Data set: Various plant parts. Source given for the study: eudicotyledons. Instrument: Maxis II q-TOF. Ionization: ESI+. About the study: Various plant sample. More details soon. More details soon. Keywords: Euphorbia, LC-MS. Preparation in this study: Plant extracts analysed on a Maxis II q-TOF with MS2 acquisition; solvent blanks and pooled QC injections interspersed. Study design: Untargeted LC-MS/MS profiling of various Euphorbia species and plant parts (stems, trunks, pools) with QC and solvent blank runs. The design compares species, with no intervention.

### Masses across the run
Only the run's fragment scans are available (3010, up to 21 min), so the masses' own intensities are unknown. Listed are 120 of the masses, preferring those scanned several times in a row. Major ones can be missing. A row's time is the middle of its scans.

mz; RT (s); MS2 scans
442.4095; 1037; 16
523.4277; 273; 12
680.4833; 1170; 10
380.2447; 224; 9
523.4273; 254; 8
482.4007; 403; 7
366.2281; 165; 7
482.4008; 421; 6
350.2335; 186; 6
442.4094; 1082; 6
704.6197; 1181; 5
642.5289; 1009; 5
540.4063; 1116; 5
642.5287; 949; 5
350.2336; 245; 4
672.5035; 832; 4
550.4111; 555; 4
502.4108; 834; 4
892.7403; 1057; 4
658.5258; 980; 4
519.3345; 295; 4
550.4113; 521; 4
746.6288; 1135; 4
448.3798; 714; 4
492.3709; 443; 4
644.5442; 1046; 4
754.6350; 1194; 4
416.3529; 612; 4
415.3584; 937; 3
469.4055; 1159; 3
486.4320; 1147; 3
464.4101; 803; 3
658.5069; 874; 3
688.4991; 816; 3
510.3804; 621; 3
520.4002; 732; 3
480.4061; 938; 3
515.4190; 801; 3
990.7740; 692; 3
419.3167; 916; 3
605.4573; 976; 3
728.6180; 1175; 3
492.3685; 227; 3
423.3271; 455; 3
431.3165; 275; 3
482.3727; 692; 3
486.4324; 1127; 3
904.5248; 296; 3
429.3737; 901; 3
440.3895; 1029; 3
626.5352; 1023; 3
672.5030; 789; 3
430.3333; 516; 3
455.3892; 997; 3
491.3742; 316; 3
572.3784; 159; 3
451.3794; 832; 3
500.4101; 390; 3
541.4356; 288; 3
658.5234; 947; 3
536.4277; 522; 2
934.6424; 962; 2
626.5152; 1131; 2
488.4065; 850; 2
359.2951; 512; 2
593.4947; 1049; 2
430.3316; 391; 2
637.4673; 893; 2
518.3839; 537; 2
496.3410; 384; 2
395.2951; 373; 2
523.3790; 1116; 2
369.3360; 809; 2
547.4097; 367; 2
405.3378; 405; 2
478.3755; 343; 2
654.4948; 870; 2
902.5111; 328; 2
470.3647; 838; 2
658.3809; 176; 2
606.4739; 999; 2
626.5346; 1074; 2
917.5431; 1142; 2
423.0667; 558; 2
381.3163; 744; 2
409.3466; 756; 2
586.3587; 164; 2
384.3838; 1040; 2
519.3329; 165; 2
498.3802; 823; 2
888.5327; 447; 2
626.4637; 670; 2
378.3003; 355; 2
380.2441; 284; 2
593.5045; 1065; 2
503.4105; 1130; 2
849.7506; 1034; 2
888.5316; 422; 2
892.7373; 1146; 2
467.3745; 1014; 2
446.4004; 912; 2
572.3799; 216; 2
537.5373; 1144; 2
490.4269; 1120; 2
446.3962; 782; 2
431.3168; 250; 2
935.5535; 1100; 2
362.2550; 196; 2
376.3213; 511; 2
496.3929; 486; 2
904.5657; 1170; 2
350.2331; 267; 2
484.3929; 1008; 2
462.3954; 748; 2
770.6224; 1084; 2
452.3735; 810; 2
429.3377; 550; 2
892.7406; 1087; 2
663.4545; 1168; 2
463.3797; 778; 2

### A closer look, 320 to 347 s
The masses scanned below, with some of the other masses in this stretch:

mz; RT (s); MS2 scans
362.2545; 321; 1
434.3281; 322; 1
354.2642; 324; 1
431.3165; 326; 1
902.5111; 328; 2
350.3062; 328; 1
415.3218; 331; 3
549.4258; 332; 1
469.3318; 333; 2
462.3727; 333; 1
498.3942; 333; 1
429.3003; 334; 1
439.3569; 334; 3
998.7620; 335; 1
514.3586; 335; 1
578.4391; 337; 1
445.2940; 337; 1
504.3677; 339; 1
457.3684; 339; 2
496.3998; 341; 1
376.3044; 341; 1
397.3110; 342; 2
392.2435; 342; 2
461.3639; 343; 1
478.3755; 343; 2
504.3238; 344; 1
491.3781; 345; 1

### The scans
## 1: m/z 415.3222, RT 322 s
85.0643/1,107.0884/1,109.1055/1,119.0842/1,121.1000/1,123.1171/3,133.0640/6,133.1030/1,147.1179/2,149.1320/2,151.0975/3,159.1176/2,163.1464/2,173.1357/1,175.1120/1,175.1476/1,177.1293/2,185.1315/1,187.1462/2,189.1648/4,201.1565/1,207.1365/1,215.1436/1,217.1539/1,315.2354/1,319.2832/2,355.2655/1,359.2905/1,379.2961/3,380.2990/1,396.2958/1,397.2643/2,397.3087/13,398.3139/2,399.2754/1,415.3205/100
The ion is C27H43O3+.

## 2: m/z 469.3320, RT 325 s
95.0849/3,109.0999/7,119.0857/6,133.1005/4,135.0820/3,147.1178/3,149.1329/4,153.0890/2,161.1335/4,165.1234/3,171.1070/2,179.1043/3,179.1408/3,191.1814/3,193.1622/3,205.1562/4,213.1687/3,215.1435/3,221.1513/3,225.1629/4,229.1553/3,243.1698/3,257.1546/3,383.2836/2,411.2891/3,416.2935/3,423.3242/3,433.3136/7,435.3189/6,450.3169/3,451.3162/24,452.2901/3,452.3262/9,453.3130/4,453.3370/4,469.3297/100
The ion is C30H45O4+.

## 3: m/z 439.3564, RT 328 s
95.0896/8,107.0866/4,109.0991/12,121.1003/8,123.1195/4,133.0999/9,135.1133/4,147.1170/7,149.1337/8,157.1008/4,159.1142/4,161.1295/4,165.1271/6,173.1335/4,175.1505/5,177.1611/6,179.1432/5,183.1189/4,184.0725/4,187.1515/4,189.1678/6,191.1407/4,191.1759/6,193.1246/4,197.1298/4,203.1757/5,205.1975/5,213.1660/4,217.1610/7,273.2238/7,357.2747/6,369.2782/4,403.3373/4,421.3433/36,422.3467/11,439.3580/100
The ion is C30H47O2+.

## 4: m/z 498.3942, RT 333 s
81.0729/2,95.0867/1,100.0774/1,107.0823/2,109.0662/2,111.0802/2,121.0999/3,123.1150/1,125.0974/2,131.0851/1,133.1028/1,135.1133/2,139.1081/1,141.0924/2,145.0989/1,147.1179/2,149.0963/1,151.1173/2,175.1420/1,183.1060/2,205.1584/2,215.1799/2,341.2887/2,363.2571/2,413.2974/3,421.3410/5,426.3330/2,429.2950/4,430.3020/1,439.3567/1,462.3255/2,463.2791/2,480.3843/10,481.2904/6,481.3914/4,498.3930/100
Tentative composition C32H52NO3+.

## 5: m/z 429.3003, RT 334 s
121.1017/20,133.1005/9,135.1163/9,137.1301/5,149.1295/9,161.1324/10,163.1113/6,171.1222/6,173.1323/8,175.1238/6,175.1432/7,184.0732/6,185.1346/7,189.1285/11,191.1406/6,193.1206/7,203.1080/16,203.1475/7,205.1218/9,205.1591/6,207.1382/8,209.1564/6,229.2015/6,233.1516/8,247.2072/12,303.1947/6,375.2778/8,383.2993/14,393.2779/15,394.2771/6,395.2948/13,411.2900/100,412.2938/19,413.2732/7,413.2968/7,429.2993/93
The ion is C27H41O4+. (p = 0.99).
Assigned peaks:
  163.1113 C11H15O+
  173.1323 C13H17+
  205.1218 C13H17O2+
  205.1591 C14H21O+
  207.1382 C13H19O2+
  303.1947 C19H27O3+ (C8H14O lost)
  393.2779 C27H37O2+ (2 H2O lost)
  411.2900 C27H39O3+ (H2O lost)
  429.2993 C27H41O4+ precursor

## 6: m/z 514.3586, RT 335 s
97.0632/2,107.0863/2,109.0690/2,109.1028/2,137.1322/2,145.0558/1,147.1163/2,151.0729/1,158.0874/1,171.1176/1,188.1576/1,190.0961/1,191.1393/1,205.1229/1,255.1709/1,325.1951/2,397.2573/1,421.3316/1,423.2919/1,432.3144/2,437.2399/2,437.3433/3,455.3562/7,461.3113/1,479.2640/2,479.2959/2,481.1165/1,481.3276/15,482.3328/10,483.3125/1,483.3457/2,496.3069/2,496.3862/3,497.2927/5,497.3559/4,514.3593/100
Mass differences fit CH4O to 482.3328. Small ions: 171.1176 C13H15+, 137.1322 C10H17+, 107.0863 C8H11+. Formula: undetermined. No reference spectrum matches.

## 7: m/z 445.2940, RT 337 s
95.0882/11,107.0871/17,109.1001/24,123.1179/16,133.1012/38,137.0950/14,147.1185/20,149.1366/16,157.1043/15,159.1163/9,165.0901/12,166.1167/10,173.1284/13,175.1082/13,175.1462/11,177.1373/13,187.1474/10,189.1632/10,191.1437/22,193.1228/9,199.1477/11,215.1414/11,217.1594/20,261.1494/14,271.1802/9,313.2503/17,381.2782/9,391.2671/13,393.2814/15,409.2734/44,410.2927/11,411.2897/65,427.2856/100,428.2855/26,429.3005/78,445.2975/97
The ion is C27H41O5+.

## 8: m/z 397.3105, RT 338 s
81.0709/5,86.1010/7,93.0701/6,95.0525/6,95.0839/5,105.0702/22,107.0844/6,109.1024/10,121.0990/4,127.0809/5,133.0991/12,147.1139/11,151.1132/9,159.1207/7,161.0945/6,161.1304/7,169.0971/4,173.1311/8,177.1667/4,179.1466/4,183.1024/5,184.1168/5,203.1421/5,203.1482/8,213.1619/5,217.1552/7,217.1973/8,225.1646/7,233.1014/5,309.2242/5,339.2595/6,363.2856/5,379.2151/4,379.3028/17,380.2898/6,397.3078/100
The ion is C27H41O2+.

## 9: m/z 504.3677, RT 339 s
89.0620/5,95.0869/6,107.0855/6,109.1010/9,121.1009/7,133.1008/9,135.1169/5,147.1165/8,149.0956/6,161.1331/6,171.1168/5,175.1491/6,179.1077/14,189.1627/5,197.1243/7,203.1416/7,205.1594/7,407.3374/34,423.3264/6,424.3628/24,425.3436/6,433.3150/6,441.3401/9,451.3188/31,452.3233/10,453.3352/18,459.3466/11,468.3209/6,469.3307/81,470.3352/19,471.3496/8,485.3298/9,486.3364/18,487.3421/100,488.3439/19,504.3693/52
The ion is C30H50NO5+. (p = 0.99).
Assigned peaks:
  107.0855 C8H11+
  109.1010 C8H13+
  149.0956 C10H13O+
  171.1168 C13H15+
  189.1627 C14H21+
  205.1594 C14H21O+
  407.3374 C25H45NO3+•
  423.3264 C29H43O2+
  425.3436 C29H45O2+ (CH5NO3 lost)
  451.3188 C30H43O3+ (2 H2O + NH3 lost)
  459.3466 C29H47O4+ (CH3NO lost)
  469.3307 C30H45O4+ (H2O + NH3 lost)
  486.3364 C30H46O5+•
  487.3421 C30H47O5+ (NH3 lost)
  504.3693 C30H50NO5+ precursor

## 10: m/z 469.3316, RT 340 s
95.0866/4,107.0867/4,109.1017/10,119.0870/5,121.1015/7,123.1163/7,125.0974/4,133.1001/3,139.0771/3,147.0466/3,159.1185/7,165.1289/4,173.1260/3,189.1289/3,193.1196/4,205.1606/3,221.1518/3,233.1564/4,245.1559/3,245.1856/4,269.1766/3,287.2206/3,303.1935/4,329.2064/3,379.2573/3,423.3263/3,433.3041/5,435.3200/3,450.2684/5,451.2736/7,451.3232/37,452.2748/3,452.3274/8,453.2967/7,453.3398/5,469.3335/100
Tentative composition C30H45O4+.

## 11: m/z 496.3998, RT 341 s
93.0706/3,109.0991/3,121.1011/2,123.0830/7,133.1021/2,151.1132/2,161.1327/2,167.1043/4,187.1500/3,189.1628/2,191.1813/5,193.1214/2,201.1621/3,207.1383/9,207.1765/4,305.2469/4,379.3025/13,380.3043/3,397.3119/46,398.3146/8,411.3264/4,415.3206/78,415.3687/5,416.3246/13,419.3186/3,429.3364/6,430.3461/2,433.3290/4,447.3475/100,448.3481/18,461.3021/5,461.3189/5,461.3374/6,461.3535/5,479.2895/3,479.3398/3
Likely formula C29H50O5 ([M+NH4]+, ion C29H54NO5+). (p = 0.82).
Assigned peaks:
  207.1383 C13H19O2+
  305.2469 C20H33O2+ (C9H21NO3 lost)
  397.3119 C27H41O2+
  415.3206 C27H43O3+
  429.3364 C28H45O3+
  447.3475 C28H47O4+

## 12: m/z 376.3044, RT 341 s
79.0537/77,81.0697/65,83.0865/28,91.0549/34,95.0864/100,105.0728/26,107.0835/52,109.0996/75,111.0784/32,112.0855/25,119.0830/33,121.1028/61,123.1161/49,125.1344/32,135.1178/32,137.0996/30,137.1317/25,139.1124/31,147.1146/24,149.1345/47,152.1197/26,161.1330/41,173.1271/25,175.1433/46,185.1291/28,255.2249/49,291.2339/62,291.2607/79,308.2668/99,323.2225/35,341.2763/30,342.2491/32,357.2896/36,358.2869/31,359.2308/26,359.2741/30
Small ions: 139.1124 C9H15O+, 137.1317 C10H17+, 95.0864 C7H11+, 91.0549 C7H7+, 81.0697 C6H9+, 79.0537 C6H7+. Often a marker: 91.0549 (benzyl or tropylium); isomers are possible. Formula: undetermined. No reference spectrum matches.

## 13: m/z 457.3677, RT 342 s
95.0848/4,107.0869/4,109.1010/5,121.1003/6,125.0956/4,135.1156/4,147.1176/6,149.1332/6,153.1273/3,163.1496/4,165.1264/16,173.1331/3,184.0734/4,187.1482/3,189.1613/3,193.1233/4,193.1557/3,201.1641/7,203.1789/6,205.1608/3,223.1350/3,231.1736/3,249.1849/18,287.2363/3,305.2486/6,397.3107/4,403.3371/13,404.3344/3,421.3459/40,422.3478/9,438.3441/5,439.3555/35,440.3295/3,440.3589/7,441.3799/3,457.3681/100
The ion is C30H49O3+. (p = 1.00).
Assigned peaks:
  95.0848 C7H11+
  109.1010 C8H13+
  125.0956 C8H13O+
  153.1273 C10H17O+
  165.1264 C11H17O+
  173.1331 C13H17+
  187.1482 C14H19+
  193.1233 C12H17O2+
  201.1641 C15H21+
  203.1789 C15H23+
  231.1736 C16H23O+
  249.1849 C16H25O2+
  287.2363 C20H31O+ (C10H18O2 lost)
  305.2486 C20H33O2+ (C10H16O lost)
  397.3107 C27H41O2+ (C3H8O lost)
  403.3371 C30H43+ (3 H2O lost)
  421.3459 C30H45O+ (2 H2O lost)
  439.3555 C30H47O2+ (H2O lost)
  457.3681 C30H49O3+ precursor

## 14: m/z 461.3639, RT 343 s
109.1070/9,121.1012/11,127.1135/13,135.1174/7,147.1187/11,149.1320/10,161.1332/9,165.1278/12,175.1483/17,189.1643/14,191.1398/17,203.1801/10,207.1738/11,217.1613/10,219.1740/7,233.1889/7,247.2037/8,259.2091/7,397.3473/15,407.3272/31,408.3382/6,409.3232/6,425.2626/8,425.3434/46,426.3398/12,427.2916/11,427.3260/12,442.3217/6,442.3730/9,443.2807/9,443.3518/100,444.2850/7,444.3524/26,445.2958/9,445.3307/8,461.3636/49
The ion is C29H49O4+. (p = 0.96).
Assigned peaks:
  165.1278 C11H17O+
  189.1643 C14H21+
  203.1801 C15H23+
  207.1738 C14H23O+
  219.1740 C15H23O+
  233.1889 C16H25O+
  397.3473 C28H45O+ (CH2O2 + H2O lost)
  425.3434 C29H45O2+ (2 H2O lost)
  443.3518 C29H47O3+ (H2O lost)
  445.3307 C28H45O4+ (CH4 lost)
  461.3636 C29H49O4+ precursor

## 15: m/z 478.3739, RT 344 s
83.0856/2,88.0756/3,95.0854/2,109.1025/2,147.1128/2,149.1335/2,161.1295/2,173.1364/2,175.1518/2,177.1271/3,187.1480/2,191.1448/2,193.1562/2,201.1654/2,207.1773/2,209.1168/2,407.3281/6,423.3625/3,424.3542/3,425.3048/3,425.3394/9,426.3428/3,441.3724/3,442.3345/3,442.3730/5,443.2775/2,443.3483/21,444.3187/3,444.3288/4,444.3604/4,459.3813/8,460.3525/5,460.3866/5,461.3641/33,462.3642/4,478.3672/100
Small ions: 95.0854 C7H11+, 88.0756 C4H10NO+, 83.0856 C6H11+. Formula: undetermined. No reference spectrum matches.

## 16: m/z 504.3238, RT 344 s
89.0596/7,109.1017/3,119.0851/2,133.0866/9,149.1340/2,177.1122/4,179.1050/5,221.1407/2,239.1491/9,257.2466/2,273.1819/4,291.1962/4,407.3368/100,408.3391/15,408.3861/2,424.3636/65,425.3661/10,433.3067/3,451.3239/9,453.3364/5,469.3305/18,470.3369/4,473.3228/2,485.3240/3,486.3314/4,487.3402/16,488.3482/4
[M+NH4]+ of C22H46O9S; a weak lead is C12-alkyl-5-ethoxy-sulfate, CCCCCCCCCCCCOCCOCCOCCOCCOCCOS(=O)(=O)O or something close to it.

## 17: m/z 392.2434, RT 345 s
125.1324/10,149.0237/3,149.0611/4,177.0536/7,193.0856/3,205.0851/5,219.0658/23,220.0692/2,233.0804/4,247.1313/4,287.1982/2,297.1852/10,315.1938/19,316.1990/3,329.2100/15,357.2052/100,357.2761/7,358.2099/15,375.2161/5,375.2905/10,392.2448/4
Likely formula C22H30O5 ([M+NH4]+, ion C22H34NO5+). (p = 0.96).
Assigned peaks:
  125.1324 C9H17+
  177.0536 C10H9O3+
  205.0851 C12H13O3+ (C10H21NO2 lost)
  219.0658 C12H11O4+ (C10H23NO lost)
  233.0804 C13H13O4+ (C9H21NO lost)
  297.1852 C20H25O2+
  315.1938 C20H27O3+ (C2H7NO2 lost)
  329.2100 C21H29O3+ (CH5NO2 lost)
  357.2052 C22H29O4+ (H2O + NH3 lost)
  375.2161 C22H31O5+ (NH3 lost)
  392.2448 C22H34NO5+ precursor

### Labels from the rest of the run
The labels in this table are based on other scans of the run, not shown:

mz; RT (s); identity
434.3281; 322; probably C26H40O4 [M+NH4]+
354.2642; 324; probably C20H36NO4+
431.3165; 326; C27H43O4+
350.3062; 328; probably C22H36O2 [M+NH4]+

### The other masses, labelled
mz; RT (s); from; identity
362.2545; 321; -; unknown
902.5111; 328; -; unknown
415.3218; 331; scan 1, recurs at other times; probably C27H43O3+ (perhaps background, or a peak's tail)
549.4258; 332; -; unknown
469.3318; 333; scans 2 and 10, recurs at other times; probably C30H45O4+ (perhaps background, or a peak's tail)
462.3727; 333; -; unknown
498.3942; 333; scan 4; tentatively C32H52NO3+
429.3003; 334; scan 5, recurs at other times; C27H41O4+ (perhaps background, or a peak's tail)
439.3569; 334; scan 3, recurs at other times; probably C30H47O2+ (perhaps background, or a peak's tail)
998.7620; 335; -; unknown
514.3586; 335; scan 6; unknown
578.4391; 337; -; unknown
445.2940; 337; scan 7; probably C27H41O5+
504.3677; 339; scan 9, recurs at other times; C30H50NO5+ (perhaps background, or a peak's tail)
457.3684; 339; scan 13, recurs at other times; C30H49O3+ (perhaps background, or a peak's tail)
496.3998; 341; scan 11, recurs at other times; probably C29H50O5 [M+NH4]+ (perhaps background, or a peak's tail)
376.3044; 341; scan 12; unknown
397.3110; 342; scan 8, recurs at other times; probably C27H41O2+ (perhaps background, or a peak's tail)
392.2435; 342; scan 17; probably C22H30O5 [M+NH4]+
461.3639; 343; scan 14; C29H49O4+
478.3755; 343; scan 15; unknown
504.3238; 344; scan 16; tentatively C12-alkyl-5-ethoxy-sulfate or an isomer, C22H46O9S [M+NH4]+, usually a lab contaminant
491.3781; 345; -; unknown